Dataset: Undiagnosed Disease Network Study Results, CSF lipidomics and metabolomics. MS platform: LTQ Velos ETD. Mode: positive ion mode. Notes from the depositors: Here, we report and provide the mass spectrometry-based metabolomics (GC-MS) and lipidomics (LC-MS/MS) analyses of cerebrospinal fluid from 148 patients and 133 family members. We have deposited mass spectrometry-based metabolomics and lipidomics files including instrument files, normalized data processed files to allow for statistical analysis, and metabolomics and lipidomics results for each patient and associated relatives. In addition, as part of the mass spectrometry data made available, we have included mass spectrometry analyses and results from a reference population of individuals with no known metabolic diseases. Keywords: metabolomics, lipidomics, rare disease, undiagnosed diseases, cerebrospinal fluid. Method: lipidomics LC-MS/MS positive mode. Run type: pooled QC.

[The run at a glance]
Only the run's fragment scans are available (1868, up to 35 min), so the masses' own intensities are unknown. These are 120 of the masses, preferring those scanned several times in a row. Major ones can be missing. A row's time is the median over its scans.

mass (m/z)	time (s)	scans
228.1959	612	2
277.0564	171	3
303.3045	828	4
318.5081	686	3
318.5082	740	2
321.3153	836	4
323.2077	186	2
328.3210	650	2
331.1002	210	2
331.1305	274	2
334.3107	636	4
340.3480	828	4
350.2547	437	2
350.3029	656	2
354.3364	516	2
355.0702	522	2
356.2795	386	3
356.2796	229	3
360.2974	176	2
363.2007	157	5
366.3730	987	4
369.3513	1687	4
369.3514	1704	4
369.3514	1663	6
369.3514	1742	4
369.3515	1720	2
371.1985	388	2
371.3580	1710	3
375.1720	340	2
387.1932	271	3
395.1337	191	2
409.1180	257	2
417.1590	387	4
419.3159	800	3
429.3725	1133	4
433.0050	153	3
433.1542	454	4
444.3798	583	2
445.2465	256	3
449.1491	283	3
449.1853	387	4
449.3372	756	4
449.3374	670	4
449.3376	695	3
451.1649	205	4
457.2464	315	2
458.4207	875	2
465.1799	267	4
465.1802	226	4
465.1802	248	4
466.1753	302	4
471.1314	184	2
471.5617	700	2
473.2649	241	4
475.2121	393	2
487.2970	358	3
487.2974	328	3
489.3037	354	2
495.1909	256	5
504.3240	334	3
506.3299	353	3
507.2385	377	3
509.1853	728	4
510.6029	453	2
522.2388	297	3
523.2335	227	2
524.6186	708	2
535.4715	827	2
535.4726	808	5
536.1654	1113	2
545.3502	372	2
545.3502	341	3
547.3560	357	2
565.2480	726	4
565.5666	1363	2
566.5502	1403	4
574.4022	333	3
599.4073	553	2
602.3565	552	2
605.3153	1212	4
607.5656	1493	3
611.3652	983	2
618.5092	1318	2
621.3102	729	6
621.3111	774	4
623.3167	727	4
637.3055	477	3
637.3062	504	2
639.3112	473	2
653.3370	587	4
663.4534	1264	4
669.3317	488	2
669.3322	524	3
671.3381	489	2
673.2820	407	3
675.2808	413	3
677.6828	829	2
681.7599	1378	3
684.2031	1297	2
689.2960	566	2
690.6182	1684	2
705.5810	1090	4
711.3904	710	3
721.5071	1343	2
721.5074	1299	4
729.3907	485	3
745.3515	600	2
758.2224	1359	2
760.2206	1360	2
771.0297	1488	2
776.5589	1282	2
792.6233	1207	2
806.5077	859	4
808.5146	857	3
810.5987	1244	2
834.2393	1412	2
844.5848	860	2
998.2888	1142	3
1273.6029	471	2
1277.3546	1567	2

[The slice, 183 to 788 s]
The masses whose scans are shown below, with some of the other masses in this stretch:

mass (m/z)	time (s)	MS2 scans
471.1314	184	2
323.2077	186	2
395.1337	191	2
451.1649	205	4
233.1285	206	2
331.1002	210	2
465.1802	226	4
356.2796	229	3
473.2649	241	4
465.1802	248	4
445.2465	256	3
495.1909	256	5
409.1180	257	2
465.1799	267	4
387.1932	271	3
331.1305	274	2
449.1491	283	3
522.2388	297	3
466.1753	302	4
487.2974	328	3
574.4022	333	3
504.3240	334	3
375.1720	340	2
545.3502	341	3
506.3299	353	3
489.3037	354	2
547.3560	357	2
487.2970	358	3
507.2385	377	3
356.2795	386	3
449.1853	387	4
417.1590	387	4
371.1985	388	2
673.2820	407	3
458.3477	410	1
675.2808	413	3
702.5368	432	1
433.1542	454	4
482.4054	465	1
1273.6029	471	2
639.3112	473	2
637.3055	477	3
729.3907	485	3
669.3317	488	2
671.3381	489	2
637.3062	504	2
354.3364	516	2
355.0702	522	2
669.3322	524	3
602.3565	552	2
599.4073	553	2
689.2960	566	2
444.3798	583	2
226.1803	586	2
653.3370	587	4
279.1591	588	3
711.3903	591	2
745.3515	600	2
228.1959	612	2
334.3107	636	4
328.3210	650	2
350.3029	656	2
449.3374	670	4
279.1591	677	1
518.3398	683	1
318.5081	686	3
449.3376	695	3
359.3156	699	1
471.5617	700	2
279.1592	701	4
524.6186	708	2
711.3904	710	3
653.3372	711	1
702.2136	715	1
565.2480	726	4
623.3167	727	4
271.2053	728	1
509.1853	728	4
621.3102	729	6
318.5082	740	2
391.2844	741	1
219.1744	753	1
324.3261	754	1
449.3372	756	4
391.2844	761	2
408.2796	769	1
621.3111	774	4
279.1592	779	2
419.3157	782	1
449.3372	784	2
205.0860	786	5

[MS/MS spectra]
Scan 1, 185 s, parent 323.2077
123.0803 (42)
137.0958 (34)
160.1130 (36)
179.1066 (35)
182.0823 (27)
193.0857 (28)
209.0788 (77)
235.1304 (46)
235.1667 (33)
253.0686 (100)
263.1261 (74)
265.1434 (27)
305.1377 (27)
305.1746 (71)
By mass alone: 123.0803 C8H11O+. No formula scored well. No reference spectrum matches.

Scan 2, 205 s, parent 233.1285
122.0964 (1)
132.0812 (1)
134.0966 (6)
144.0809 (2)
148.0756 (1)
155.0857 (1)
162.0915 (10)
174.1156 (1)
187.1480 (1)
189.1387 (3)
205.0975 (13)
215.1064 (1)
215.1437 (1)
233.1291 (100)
Ion formula probably C13H17N2O2+. Another ion of the same compound would help confirm this. Estimated probability 0.84.
Fragment ions: 233.1291 C13H17N2O2+ (precursor) | 205.0975 C11H13N2O2+ loss of C2H4 | 189.1387 C12H17N2+ loss of CO2 | 162.0915 C10H12NO+ loss of C3H5NO | 155.0857 C12H11+ loss of CH6N2O2 | 148.0756 C9H10NO+ loss of C4H7NO | 144.0809 C10H10N+ loss of C3H7NO2 | 134.0966 C9H12N+ loss of C4H5NO2 | 132.0812 C9H10N+ | 122.0964 C8H12N+

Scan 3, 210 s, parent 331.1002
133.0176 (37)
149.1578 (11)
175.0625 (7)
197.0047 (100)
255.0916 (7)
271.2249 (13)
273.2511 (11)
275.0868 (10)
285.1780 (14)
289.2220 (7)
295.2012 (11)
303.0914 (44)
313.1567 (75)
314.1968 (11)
Ion formula probably C18H19O4S+. This scan alone may not settle the call.

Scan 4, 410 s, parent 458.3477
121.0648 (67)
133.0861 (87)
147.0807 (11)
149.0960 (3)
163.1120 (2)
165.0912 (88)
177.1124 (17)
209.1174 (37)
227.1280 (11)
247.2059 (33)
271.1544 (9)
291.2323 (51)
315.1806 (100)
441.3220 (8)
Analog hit: MG 18:3 | [M+NH4]+ | delta +88.0524 | +C4H8O2. (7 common, 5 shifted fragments) That gives C25H44O6 ([M+NH4]+). The link is tentative.
Fragment ions: 315.1806 C16H27O6+ | 271.1544 C14H23O5+ | 247.2059 C17H27O+ | 227.1280 C12H19O4+ | 209.1174 C12H17O3+ | 165.0912 C10H13O2+ | 147.0807 C10H11O+ | 121.0648 C8H9O+

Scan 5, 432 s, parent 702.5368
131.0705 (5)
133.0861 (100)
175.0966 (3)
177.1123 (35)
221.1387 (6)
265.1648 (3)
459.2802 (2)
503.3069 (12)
C35H76NO12+; most likely C35H72O12 as [M+NH4]+. No structure assigned. Estimated probability 0.95.
Ranked candidates for C35H72O12 [M+NH4]+: CCCCCCCCCCCCCOCCOCCOCCOCCOCCOCCOCCOCCOCCOCCOCCO, p=26% | CC(C)CCCCCCCCCCOCCOCCOCCOCCOCCOCCOCCOCCOCCOCCOCCO, p=11% | not listed, p=63%
Fragment ions: 503.3069 C22H47O12+ | 221.1387 C10H21O5+ | 177.1123 C8H17O4+ | 133.0861 C6H13O3+ | 131.0705 C6H11O3+

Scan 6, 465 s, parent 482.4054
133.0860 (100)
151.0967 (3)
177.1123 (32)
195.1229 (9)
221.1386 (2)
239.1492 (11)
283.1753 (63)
C25H56NO7+; most likely C25H52O7 as [M+NH4]+. No structure assigned. Estimated probability 0.90. Class: Organooxygen compounds.
Ranked candidates for C25H52O7 [M+NH4]+: CCCCCCCCCCCCCOCCOCCOCCOCCOCCOCCO, p=24% | CCCCCCCCCCCC(C)OCCOCCOCCOCCOCCOCCO (in silico), p=8% | not listed, p=68%
Fragment ions: 283.1753 C12H27O7+ | 239.1492 C10H23O6+ | 195.1229 C8H19O5+

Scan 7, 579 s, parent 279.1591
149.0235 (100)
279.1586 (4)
C16H23O4+; most likely C16H22O4 as [M+H]+. No structure assigned. Estimated probability 0.78. Class: Benzene and substituted derivatives.
Ranked candidates for C16H22O4 [M+H]+: Dibutyl phthalate, CCCCOC(=O)c1ccccc1C(=O)OCCCC, p=30% | Diisobutyl phthalate, CC(C)COC(=O)c1ccccc1C(=O)OCC(C)C, p=6% | Octyl hydrogen phthalate, CCCCCCCCOC(=O)c1ccccc1C(=O)O, p=5% | not listed, p=59%
Fragment ions: 279.1586 C16H23O4+ (precursor) | 149.0235 C8H5O3+

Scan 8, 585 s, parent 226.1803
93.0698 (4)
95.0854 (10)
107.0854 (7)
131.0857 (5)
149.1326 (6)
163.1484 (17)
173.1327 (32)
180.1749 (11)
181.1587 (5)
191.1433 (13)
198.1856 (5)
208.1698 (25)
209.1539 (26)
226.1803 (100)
The ion is C13H24NO2+. Estimated probability 1.00.
Fragment ions: 226.1803 C13H24NO2+ (precursor) | 209.1539 C13H21O2+ loss of NH3 | 208.1698 C13H22NO+ loss of H2O | 198.1856 C12H24NO+ loss of CO | 191.1433 C13H19O+ loss of H2O + NH3 | 181.1587 C12H21O+ loss of CH3NO | 180.1749 C12H22N+ loss of CH2O2 | 173.1327 C13H17+ loss of 2 H2O + NH3 | 163.1484 C12H19+ loss of CH5NO2 | 149.1326 C11H17+ loss of C2H7NO2 | 131.0857 C10H11+ | 107.0854 C8H11+ | 95.0854 C7H11+ | 93.0698 C7H9+

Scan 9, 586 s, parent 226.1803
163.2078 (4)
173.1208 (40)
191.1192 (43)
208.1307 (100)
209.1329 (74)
The ion is C13H24NO2+. This scan alone may not settle the call. Much of the strong signal is not assigned to this ion.

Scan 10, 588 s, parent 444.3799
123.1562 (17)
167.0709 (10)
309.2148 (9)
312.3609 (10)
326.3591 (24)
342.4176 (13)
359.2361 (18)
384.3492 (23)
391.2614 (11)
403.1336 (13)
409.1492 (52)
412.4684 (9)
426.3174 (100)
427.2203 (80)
Ion formula probably C24H50N3O4+. This scan alone may not settle the call. Much of the strong signal is not assigned to this ion.

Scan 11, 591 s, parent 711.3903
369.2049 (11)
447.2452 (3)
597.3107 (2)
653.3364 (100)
Ranked ion formulas (unconfirmed): C32H59N2O15+, score 0.14. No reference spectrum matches.

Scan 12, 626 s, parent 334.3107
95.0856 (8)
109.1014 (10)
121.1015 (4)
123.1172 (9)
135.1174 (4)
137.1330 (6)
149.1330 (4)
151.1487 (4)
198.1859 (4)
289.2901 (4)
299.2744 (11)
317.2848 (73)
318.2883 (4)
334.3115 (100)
The ion is C22H40NO+. Estimated probability 1.00.
Fragment ions: 334.3115 C22H40NO+ (precursor) | 317.2848 C22H37O+ loss of NH3 | 299.2744 C22H35+ loss of H2O + NH3 | 289.2901 C21H37+ loss of CH3NO | 198.1859 C12H24NO+ | 151.1487 C11H19+ | 149.1330 C11H17+ | 137.1330 C10H17+ | 135.1174 C10H15+ | 123.1172 C9H15+ | 121.1015 C9H13+ | 109.1014 C8H13+ | 95.0856 C7H11+

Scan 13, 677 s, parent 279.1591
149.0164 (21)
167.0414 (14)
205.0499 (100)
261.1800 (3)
The ion is C16H23O4+. This scan alone may not settle the call. Much of the strong signal is not assigned to this ion.

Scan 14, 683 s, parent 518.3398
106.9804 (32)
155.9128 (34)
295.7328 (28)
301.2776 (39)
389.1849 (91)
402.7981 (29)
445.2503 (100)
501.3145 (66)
Ion formula probably C30H49NO4P+. Another ion of the same compound would help confirm this.

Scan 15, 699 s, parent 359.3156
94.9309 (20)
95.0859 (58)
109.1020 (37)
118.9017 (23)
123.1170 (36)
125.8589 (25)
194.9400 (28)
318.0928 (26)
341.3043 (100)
Tentatively the lipid MG 18:0 (C21H42O4, [M+H]+). Estimated probability 0.53.
Fragment ions: 341.3043 C21H41O3+ loss of H2O | 123.1170 C9H15+ | 109.1020 C8H13+ | 95.0859 C7H11+

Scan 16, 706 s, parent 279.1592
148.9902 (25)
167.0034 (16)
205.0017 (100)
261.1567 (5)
Ion formula probably C16H23O4+. Much of the strong signal is not assigned to this ion.

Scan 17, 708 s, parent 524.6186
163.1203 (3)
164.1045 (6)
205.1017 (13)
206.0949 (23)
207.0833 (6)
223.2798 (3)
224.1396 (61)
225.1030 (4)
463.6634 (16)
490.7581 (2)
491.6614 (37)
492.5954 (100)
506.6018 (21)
Reads as inorganic or metal-containing ion. This scan alone may not settle the call. Estimated probability 0.78.

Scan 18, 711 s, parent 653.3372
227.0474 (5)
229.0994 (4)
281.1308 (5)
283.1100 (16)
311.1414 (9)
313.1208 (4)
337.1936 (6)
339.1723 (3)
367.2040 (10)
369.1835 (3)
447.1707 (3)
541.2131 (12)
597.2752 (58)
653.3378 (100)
Losses from the precursor: C4H8 to 597.2752. Ranked ion formulas (unconfirmed): C34H55O8P2+, score 0.19. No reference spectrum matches.

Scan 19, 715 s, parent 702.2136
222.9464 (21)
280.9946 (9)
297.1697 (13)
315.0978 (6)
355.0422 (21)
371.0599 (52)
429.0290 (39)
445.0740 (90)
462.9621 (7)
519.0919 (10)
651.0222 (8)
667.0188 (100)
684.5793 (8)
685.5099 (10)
Reads as siloxane background ion. This scan alone may not settle the call. Estimated probability 0.93.

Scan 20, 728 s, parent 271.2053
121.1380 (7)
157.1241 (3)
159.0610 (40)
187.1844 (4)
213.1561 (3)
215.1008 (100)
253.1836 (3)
The ion is C19H27O+. This scan alone may not settle the call. Much of the strong signal is not assigned to this ion.

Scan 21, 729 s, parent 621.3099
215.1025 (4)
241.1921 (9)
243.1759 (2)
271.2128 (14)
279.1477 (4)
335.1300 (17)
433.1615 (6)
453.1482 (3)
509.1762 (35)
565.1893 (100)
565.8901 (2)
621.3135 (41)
The ion is C33H51O7P2+. This scan alone may not settle the call. Much of the strong signal is not assigned to this ion.

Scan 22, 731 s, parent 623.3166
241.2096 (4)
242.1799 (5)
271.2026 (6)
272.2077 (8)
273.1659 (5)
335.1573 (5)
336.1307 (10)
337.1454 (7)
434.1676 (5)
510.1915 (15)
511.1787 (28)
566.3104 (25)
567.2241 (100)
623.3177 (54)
Ion formula probably C33H51O7P2+. The selected precursor is its M+2 isotope peak.

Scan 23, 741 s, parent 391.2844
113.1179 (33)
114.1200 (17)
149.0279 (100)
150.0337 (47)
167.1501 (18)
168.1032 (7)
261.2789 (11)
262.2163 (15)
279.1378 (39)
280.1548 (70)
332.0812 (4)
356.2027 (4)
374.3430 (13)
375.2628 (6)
Ion formula probably C24H39O4+. Much of the strong signal is not assigned to this ion.

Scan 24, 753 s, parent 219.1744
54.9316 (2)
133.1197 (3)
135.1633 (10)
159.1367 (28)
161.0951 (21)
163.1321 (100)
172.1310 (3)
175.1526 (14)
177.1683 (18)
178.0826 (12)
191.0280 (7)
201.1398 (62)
The ion is C15H23O+. This scan alone may not settle the call. Much of the strong signal is not assigned to this ion.

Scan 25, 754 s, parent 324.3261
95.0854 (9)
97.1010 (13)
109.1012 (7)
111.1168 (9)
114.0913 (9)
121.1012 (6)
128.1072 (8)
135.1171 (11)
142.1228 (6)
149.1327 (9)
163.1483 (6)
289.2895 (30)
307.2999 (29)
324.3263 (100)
C21H42NO+; most likely C21H41NO as [M+H]+. No structure assigned. Estimated probability 0.94.
Fragment ions: 324.3263 C21H42NO+ (precursor) | 307.2999 C21H39O+ loss of NH3 | 289.2895 C21H37+ loss of H2O + NH3 | 163.1483 C12H19+ | 149.1327 C11H17+ | 142.1228 C8H16NO+ | 135.1171 C10H15+ | 128.1072 C7H14NO+ | 121.1012 C9H13+ | 114.0913 C6H12NO+ | 111.1168 C8H15+ | 109.1012 C8H13+ | 97.1010 C7H13+ | 95.0854 C7H11+

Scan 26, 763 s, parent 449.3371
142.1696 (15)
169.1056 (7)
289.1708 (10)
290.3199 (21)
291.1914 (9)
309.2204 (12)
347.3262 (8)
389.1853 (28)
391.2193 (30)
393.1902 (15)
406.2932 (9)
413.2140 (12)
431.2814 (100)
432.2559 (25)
Ion formula probably C26H45N2O4+. This scan alone may not settle the call. Much of the strong signal is not assigned to this ion.

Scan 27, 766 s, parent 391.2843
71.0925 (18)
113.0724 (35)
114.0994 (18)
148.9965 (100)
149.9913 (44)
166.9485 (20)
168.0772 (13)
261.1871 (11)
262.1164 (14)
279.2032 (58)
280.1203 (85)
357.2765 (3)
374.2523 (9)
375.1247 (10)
Ion formula probably C24H39O4+. This scan alone may not settle the call. Much of the strong signal is not assigned to this ion.

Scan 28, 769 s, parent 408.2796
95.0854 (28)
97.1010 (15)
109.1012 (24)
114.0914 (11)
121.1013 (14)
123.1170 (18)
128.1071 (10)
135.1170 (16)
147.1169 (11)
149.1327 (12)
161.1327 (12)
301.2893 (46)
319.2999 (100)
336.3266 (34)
By mass alone: 161.1327 C12H17+, 149.1327 C11H17+, 147.1169 C11H15+, 135.1170 C10H15+, 128.1071 C7H14NO+, 123.1170 C9H15+, 121.1013 C9H13+, 114.0914 C6H12NO+, 109.1012 C8H13+, 97.1010 C7H13+, 95.0854 C7H11+. No formula scored well. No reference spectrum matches.

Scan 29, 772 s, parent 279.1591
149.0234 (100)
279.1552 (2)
C16H23O4+; most likely C16H22O4 as [M+H]+. No structure assigned. Estimated probability 0.78. Class: Benzene and substituted derivatives.
Ranked candidates for C16H22O4 [M+H]+: Dibutyl phthalate, CCCCOC(=O)c1ccccc1C(=O)OCCCC, p=30% | Diisobutyl phthalate, CC(C)COC(=O)c1ccccc1C(=O)OCC(C)C, p=6% | Octyl hydrogen phthalate, CCCCCCCCOC(=O)c1ccccc1C(=O)O, p=5% | not listed, p=59%
Fragment ions: 149.0234 C8H5O3+

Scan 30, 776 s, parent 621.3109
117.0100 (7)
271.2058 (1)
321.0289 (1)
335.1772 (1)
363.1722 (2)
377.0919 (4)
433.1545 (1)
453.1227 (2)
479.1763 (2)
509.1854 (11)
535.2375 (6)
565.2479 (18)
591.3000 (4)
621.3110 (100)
Ion formula probably C33H51O7P2+. This scan alone may not settle the call. Estimated probability 0.67.
Ranked candidates for C33H50O7P2 [M+H]+: CC(C)(C)c1ccc(OP2OCC3(CO2)COP(=O)(Oc2ccc(C(C)(C)C)cc2C(C)(C)C)OC3)c(C(C)(C)C)c1, p=22% | not listed, p=78%
Fragment ions: 621.3110 C33H51O7P2+ (precursor) | 591.3000 C32H49O6P2+ loss of CH2O | 565.2479 C29H43O7P2+ loss of C4H8 | 535.2375 C28H41O6P2+ loss of C5H10O | 509.1854 C25H35O7P2+ | 479.1763 C24H33O6P2+ | 453.1227 C21H27O7P2+ | 433.1545 C19H31O7P2+ | 377.0919 C15H23O7P2+ | 363.1722 C20H28O4P+ | 335.1772 C19H28O3P+ | 321.0289 C11H15O7P2+ | 271.2058 C19H27O+

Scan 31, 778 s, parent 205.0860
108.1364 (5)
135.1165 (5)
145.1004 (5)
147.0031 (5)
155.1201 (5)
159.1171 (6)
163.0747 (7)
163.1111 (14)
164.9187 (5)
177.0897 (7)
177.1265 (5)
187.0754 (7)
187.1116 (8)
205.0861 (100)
Ion formula probably C12H13O3+. This scan alone may not settle the call.

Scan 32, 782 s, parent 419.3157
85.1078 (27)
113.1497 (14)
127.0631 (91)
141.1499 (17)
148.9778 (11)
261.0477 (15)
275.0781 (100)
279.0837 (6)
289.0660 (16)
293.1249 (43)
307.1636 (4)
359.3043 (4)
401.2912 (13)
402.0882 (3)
The ion is C26H43O4+. This scan alone may not settle the call. Much of the strong signal is not assigned to this ion.

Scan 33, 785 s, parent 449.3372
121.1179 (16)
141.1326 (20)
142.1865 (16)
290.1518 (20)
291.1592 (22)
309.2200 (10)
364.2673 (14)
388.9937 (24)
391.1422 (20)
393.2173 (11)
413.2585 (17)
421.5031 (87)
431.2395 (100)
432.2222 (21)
Ion formula probably C26H45N2O4+. This scan alone may not settle the call. Much of the strong signal is not assigned to this ion.

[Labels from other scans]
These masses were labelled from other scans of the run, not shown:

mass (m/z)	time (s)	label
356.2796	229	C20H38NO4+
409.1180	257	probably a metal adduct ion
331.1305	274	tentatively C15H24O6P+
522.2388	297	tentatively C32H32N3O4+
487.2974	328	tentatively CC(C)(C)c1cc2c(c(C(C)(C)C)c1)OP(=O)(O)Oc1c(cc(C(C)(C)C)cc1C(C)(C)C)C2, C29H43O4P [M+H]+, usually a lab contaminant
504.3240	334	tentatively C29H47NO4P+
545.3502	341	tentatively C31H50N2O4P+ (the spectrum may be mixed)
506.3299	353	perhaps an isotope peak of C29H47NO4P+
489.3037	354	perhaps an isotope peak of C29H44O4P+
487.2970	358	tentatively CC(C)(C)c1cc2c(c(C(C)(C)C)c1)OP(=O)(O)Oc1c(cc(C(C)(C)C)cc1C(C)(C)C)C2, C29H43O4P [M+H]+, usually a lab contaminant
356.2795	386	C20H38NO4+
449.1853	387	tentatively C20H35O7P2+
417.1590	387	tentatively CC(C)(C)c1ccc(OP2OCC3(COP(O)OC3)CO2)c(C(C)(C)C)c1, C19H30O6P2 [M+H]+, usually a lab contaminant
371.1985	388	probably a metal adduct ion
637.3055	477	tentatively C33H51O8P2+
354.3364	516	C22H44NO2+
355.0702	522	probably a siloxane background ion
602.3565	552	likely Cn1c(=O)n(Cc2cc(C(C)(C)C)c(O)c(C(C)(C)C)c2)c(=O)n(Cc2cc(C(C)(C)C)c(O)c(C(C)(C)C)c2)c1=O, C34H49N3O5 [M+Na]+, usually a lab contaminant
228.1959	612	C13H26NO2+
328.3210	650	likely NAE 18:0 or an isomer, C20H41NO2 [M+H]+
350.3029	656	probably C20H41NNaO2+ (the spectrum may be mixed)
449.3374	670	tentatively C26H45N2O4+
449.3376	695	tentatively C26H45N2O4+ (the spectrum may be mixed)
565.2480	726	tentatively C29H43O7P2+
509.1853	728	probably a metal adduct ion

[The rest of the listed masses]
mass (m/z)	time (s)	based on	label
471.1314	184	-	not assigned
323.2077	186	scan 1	not assigned
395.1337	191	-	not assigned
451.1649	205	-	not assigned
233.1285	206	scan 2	tentatively C13H17N2O2+
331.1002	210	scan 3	tentatively C18H19O4S+
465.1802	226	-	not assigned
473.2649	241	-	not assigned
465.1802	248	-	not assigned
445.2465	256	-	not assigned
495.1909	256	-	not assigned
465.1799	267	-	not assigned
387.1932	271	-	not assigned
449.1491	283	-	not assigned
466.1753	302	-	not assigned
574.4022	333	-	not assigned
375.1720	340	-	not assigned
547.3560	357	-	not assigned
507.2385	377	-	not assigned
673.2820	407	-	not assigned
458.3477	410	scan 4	probably C25H44O6 [M+NH4]+, in a PEG-type series, so probably a contaminant
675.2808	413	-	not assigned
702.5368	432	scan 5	probably C35H72O12 [M+NH4]+
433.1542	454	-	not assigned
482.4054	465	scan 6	probably C25H52O7 [M+NH4]+
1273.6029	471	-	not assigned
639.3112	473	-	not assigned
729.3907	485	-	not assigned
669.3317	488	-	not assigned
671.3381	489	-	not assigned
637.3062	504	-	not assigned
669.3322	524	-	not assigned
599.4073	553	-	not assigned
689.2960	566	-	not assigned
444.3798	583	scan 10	tentatively C24H50N3O4+ (the spectrum may be mixed)
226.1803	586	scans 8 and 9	C13H24NO2+
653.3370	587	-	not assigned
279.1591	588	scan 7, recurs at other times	probably C16H22O4 [M+H]+ (perhaps background, or a peak's tail)
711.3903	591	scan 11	not assigned
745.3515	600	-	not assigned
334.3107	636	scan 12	C22H40NO+
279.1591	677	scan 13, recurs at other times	probably C16H23O4+ (the spectrum may be mixed) (perhaps background, or a peak's tail)
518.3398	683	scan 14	tentatively C30H49NO4P+
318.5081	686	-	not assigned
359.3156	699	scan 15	tentatively MG 18:0, C21H42O4 [M+H]+
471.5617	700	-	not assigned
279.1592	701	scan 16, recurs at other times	tentatively C16H23O4+ (the spectrum may be mixed) (perhaps background, or a peak's tail)
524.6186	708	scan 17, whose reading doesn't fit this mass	not assigned
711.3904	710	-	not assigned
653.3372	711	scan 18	not assigned
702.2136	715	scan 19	probably a siloxane background ion
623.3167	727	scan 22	perhaps an isotope peak of C33H51O7P2+
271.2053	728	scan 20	probably C19H27O+ (the spectrum may be mixed)
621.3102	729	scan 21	probably C33H51O7P2+ (the spectrum may be mixed)
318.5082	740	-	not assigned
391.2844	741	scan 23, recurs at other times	tentatively C24H39O4+ (the spectrum may be mixed) (perhaps background, or a peak's tail)
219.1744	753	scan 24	probably C15H23O+ (the spectrum may be mixed)
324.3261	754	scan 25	probably C21H41NO [M+H]+
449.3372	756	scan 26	tentatively C26H45N2O4+ (the spectrum may be mixed)
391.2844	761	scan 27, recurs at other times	tentatively C24H39O4+ (the spectrum may be mixed) (perhaps background, or a peak's tail)
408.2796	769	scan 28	not assigned
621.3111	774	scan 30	tentatively C33H51O7P2+
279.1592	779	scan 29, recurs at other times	probably C16H22O4 [M+H]+ (perhaps background, or a peak's tail)
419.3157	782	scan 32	probably C26H43O4+ (the spectrum may be mixed)
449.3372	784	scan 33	tentatively C26H45N2O4+ (the spectrum may be mixed)
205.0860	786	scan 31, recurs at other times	tentatively C12H13O3+ (perhaps background, or a peak's tail)